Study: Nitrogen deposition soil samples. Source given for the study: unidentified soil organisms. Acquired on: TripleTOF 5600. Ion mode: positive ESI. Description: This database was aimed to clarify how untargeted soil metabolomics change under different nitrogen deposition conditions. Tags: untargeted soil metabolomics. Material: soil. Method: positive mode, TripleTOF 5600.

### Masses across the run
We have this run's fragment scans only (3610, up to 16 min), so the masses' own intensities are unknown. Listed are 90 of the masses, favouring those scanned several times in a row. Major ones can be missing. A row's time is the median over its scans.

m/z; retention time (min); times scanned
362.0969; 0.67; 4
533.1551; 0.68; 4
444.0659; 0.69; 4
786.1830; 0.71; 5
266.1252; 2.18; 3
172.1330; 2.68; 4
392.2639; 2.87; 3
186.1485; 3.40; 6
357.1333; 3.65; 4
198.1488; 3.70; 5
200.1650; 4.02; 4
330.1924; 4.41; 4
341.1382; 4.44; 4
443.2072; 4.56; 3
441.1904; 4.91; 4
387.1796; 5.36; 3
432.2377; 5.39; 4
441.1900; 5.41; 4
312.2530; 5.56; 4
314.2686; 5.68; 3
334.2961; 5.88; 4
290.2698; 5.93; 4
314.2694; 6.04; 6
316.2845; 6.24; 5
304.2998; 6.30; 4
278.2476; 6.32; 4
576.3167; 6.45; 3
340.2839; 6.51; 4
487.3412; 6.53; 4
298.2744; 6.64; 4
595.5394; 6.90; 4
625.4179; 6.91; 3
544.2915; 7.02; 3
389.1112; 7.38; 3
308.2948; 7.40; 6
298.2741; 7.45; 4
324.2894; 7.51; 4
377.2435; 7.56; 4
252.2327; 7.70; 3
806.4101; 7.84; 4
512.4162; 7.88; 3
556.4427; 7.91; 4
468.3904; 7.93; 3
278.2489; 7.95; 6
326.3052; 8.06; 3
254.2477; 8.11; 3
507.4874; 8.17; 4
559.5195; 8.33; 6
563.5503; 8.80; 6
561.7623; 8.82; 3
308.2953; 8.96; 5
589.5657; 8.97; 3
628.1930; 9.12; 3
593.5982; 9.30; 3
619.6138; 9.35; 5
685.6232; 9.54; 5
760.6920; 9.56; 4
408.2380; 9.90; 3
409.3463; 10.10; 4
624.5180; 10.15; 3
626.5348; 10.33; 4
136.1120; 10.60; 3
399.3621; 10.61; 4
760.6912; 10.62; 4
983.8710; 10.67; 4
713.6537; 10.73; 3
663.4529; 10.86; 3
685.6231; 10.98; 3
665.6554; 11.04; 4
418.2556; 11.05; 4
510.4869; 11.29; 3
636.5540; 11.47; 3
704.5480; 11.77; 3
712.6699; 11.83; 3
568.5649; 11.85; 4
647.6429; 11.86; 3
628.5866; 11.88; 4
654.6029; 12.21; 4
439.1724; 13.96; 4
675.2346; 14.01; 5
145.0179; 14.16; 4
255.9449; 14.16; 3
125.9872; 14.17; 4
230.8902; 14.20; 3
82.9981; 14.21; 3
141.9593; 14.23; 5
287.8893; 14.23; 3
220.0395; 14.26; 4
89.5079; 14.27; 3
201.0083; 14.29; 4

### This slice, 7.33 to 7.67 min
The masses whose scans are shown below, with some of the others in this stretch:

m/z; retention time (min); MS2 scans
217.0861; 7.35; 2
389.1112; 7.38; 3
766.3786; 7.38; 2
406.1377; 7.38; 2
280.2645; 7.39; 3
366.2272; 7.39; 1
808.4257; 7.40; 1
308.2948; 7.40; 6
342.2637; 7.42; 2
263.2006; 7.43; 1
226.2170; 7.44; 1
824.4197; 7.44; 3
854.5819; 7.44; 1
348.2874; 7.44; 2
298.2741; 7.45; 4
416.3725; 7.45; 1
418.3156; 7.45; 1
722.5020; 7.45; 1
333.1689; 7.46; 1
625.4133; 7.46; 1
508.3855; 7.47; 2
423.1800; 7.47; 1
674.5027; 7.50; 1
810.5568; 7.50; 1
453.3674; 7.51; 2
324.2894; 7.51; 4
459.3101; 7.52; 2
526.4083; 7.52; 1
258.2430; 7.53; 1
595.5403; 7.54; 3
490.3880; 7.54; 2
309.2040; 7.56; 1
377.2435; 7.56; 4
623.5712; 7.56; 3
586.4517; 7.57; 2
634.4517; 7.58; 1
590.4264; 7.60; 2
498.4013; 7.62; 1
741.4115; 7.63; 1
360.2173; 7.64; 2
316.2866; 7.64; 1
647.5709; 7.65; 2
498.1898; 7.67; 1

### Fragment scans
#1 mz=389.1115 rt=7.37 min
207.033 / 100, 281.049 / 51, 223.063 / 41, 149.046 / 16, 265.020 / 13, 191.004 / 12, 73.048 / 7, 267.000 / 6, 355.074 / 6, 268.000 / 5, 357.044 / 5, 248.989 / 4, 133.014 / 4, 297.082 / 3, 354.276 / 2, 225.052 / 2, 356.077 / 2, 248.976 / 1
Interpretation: Reads as siloxane background ion.

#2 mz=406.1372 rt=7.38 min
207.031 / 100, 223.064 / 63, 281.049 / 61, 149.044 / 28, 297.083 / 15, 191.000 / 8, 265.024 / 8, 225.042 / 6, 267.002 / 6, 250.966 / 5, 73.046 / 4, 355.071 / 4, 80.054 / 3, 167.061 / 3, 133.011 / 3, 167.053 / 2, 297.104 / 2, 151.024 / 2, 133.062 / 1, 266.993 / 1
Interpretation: Reads as siloxane background ion.

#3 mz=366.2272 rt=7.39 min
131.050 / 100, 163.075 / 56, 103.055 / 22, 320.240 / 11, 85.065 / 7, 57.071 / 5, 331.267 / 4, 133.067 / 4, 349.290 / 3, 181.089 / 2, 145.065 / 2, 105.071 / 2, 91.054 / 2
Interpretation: C20H32NO5+; most likely C20H28O5 as [M+NH4]+. No structure assigned.
Possible structures for C20H28O5 [M+NH4]+ (probability):
- COc1cc(C=CCOC(=O)CC(C)C)ccc1OC(=O)CC(C)C: 14%
- CCC(C)C(=O)OCC=Cc1ccc(OC(=O)C(C)CC)c(OC)c1: 8%
- other: 78%
Annotated peaks:
- 57.071 C4H9+
- 85.065 C5H9O+
- 103.055 C8H7+
- 131.050 C9H7O+
- 163.075 C10H11O2+

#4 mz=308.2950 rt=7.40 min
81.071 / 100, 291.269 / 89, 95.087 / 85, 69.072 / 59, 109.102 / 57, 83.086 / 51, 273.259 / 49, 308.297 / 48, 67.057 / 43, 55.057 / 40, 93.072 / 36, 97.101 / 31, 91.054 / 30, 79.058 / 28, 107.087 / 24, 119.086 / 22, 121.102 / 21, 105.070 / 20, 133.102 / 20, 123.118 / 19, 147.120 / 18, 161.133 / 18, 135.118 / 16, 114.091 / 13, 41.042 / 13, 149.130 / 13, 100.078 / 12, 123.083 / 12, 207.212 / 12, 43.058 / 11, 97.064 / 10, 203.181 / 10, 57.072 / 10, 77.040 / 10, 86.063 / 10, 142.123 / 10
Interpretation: C20H38NO+; most likely C20H37NO as [M+H]+. No structure assigned.
Annotated peaks:
- 77.040 C6H5+
- 81.071 C6H9+
- 83.086 C6H11+
- 91.054 C7H7+
- 95.087 C7H11+
- 97.064 C6H9O+
- 97.101 C7H13+
- 105.070 C8H9+
- 107.087 C8H11+
- 109.102 C8H13+
- 114.091 C6H12NO+
- 119.086 C9H11+
- 121.102 C9H13+
- 123.118 C9H15+
- 133.102 C10H13+
- 135.118 C10H15+
- 142.123 C8H16NO+
- 161.133 C12H17+
- 207.212 C15H27+
- 273.259 C20H33+
- 291.269 C20H35O+
- 308.297 precursor

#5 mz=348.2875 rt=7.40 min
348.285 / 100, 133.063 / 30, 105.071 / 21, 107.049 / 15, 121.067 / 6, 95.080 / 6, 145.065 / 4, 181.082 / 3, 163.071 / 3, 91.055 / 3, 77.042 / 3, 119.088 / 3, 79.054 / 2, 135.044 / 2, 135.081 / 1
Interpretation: Composition C20H39NNaO2+; not identified further. Another ion of the same compound would help confirm this.
Annotated peaks:
- 79.054 C6H7+
- 91.055 C7H7+
- 105.071 C8H9+
- 107.049 C7H7O+
- 133.063 C7H10NaO+
- 348.285 precursor

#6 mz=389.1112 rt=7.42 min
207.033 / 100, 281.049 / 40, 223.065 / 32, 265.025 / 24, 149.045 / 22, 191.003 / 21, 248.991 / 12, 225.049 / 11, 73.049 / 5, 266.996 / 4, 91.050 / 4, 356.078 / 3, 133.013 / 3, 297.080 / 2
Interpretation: Reads as siloxane background ion.

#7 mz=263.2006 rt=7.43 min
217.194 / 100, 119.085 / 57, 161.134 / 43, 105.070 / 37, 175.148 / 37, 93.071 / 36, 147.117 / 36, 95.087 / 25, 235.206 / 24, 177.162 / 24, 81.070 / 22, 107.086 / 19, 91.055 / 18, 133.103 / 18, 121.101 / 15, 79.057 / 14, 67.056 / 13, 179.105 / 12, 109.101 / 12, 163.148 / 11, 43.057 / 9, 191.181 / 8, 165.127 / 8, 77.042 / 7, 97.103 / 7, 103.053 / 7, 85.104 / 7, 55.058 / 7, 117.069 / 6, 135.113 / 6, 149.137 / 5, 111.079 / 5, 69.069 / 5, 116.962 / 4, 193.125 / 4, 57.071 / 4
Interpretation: Composition C17H27O2+; not identified further.
Annotated peaks:
- 57.071 C4H9+
- 69.069 C5H9+
- 81.070 C6H9+
- 91.055 C7H7+
- 93.071 C7H9+
- 103.053 C8H7+
- 105.070 C8H9+
- 107.086 C8H11+
- 109.101 C8H13+
- 111.079 C7H11O+
- 117.069 C9H9+
- 119.085 C9H11+
- 121.101 C9H13+
- 147.117 C11H15+
- 163.148 C12H19+
- 165.127 C11H17O+
- 175.148 C13H19+
- 179.105 C11H15O2+
- 191.181 C14H23+
- 217.194 C16H25+
- 235.206 C16H27O+

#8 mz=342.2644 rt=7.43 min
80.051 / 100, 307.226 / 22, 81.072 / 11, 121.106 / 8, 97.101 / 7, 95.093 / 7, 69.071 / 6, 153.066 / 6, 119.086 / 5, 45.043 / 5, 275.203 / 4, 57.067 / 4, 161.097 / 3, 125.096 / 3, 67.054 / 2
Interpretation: Composition C19H36NO4+; not identified further. This scan alone may not settle the call. Much of the strong signal is not assigned to this ion.

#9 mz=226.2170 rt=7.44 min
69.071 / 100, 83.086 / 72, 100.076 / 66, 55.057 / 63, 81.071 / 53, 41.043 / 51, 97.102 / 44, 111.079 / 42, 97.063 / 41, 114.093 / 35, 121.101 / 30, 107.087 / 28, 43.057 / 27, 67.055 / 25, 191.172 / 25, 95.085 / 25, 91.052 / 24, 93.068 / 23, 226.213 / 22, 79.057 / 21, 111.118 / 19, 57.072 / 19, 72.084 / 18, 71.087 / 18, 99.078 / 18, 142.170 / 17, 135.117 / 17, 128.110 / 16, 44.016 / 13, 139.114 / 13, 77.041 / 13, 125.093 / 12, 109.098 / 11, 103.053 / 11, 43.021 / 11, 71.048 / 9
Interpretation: Composition C14H28NO+; not identified further. This scan alone may not settle the call. Much of the strong signal is not assigned to this ion.

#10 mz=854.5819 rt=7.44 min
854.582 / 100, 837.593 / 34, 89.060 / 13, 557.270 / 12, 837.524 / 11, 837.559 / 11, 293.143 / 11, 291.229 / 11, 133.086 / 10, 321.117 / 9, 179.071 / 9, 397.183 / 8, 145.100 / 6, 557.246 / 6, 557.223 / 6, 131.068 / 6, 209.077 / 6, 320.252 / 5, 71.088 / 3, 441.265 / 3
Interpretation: Best ion formula, uncertain: C43H84NO15+. This scan alone may not settle the call.
Annotated peaks:
- 89.060 C4H9O2+
- 133.086 C6H13O3+
- 145.100 C11H13+
- 179.071 C10H11O3+
- 321.117 C13H21O9+
- 441.265 C27H37O5+
- 557.246 C23H41O15+
- 837.559 C43H81O15+
- 854.582 precursor

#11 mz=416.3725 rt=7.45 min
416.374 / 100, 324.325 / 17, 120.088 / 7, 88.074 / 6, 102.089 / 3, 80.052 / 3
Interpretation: Best ion formula, uncertain: C24H50NO4+.
Possible structures for C24H46O4 [M+NH4]+ (probability):
- Dilauroyl peroxide, CCCCCCCCCCCC(=O)OOC(=O)CCCCCCCCCCC: 14%
- other: 86%
Annotated peaks:
- 88.074 C4H10NO+
- 324.325 C21H42NO+
- 416.374 precursor

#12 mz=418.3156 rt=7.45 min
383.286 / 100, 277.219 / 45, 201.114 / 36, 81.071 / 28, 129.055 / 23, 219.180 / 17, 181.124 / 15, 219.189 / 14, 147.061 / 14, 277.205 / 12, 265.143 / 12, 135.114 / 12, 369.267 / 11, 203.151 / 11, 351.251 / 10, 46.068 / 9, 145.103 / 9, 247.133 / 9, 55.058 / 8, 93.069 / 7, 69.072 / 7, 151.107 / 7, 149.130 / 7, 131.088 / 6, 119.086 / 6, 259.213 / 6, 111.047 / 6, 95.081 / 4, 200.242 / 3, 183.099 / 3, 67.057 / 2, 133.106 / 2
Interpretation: Small ions: 151.107 C5H15N2O3+, 119.086 C9H11+, 81.071 C6H9+. Formula: undetermined. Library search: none.

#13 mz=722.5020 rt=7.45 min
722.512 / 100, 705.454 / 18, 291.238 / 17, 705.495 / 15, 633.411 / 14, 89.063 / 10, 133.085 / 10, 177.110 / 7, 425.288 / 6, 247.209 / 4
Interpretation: Best ion formula, uncertain: C37H72NO12+. This scan alone may not settle the call.

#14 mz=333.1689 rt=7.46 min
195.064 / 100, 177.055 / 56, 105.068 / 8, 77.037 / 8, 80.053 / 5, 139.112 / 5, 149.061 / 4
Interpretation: Composition C19H25O5+; not identified further.
Annotated peaks:
- 139.112 C9H15O+
- 177.055 C10H9O3+
- 195.064 C10H11O4+

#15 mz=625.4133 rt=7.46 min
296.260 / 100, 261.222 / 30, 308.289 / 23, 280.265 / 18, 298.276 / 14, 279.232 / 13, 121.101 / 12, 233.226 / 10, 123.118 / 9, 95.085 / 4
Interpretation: Small ions: 123.118 C9H15+, 121.101 C9H13+. Formula: undetermined. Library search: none.

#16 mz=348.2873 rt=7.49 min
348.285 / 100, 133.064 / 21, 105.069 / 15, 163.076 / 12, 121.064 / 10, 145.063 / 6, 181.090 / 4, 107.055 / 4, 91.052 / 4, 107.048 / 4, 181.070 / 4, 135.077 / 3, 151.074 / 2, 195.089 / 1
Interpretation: Best ion formula, uncertain: C20H39NNaO2+. Another ion of the same compound would help confirm this.

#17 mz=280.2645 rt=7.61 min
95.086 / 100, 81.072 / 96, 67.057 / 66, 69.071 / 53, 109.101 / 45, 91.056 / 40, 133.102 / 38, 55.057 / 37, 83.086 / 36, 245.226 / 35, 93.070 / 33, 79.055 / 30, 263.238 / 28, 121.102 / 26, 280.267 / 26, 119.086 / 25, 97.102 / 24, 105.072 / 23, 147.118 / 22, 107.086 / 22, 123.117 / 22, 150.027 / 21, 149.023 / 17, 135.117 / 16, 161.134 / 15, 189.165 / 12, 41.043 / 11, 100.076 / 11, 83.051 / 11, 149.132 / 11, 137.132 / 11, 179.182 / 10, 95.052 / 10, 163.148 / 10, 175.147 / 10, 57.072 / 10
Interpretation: A weak lead: FA 18:2 amide, C18H33NO, [M+H]+.
Annotated peaks:
- 79.055 C6H7+
- 83.086 C6H11+
- 93.070 C7H9+
- 95.086 C7H11+
- 97.102 C7H13+
- 100.076 C5H10NO+
- 107.086 C8H11+
- 109.101 C8H13+
- 119.086 C9H11+
- 121.102 C9H13+
- 123.117 C9H15+
- 133.102 C10H13+
- 135.117 C10H15+
- 137.132 C10H17+
- 147.118 C11H15+
- 149.132 C11H17+
- 163.148 C12H19+
- 245.226 C18H29+
- 263.238 C18H31O+
- 280.267 precursor

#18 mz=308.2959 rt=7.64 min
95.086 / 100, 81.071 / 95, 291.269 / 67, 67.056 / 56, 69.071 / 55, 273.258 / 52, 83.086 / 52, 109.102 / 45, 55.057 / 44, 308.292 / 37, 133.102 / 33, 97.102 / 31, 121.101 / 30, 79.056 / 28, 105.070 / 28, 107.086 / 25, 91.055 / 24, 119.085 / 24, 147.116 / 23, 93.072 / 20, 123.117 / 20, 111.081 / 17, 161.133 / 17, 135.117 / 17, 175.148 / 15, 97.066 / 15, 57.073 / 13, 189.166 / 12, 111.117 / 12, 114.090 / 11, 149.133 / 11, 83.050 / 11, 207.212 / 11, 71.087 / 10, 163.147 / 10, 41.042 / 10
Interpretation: C20H38NO+; most likely C20H37NO as [M+H]+. No structure assigned.
Annotated peaks:
- 81.071 C6H9+
- 83.050 C5H7O+
- 83.086 C6H11+
- 91.055 C7H7+
- 95.086 C7H11+
- 97.066 C6H9O+
- 97.102 C7H13+
- 105.070 C8H9+
- 107.086 C8H11+
- 109.102 C8H13+
- 111.081 C7H11O+
- 111.117 C8H15+
- 114.090 C6H12NO+
- 119.085 C9H11+
- 121.101 C9H13+
- 123.117 C9H15+
- 133.102 C10H13+
- 135.117 C10H15+
- 147.116 C11H15+
- 149.133 C11H17+
- 161.133 C12H17+
- 163.147 C12H19+
- 207.212 C15H27+
- 273.258 C20H33+
- 291.269 C20H35O+
- 308.292 precursor

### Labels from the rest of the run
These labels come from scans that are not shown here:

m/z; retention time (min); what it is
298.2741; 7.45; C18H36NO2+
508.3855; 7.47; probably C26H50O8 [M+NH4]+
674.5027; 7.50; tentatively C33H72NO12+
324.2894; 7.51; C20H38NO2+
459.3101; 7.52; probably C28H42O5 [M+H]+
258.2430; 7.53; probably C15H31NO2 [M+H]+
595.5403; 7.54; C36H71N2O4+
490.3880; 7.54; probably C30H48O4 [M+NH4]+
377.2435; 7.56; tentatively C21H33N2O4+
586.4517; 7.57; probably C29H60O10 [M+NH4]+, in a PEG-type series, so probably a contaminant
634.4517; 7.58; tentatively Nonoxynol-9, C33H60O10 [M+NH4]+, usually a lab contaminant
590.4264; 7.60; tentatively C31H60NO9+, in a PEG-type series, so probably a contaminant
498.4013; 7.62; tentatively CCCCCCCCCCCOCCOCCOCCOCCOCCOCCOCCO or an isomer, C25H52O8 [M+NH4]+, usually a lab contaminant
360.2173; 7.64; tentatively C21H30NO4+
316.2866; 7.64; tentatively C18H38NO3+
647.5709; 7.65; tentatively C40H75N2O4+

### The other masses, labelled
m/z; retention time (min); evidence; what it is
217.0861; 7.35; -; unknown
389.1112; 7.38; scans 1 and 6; probably a siloxane background ion
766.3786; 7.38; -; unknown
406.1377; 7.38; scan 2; probably a siloxane background ion
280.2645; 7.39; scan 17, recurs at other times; tentatively FA 18:2 amide, C18H33NO [M+H]+ (perhaps background, or a peak's tail)
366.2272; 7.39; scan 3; probably C20H28O5 [M+NH4]+
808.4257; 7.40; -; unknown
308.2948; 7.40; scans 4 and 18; probably C20H37NO [M+H]+
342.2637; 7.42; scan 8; probably C19H36NO4+ (the spectrum may be mixed)
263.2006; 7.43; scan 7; C17H27O2+
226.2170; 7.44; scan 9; probably C14H28NO+ (the spectrum may be mixed)
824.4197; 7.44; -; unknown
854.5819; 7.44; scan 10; tentatively C43H84NO15+
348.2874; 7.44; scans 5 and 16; probably C20H39NNaO2+
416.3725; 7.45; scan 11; tentatively C24H50NO4+
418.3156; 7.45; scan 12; unknown
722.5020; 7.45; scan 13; tentatively C37H72NO12+
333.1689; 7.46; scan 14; C19H25O5+
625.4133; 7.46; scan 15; unknown
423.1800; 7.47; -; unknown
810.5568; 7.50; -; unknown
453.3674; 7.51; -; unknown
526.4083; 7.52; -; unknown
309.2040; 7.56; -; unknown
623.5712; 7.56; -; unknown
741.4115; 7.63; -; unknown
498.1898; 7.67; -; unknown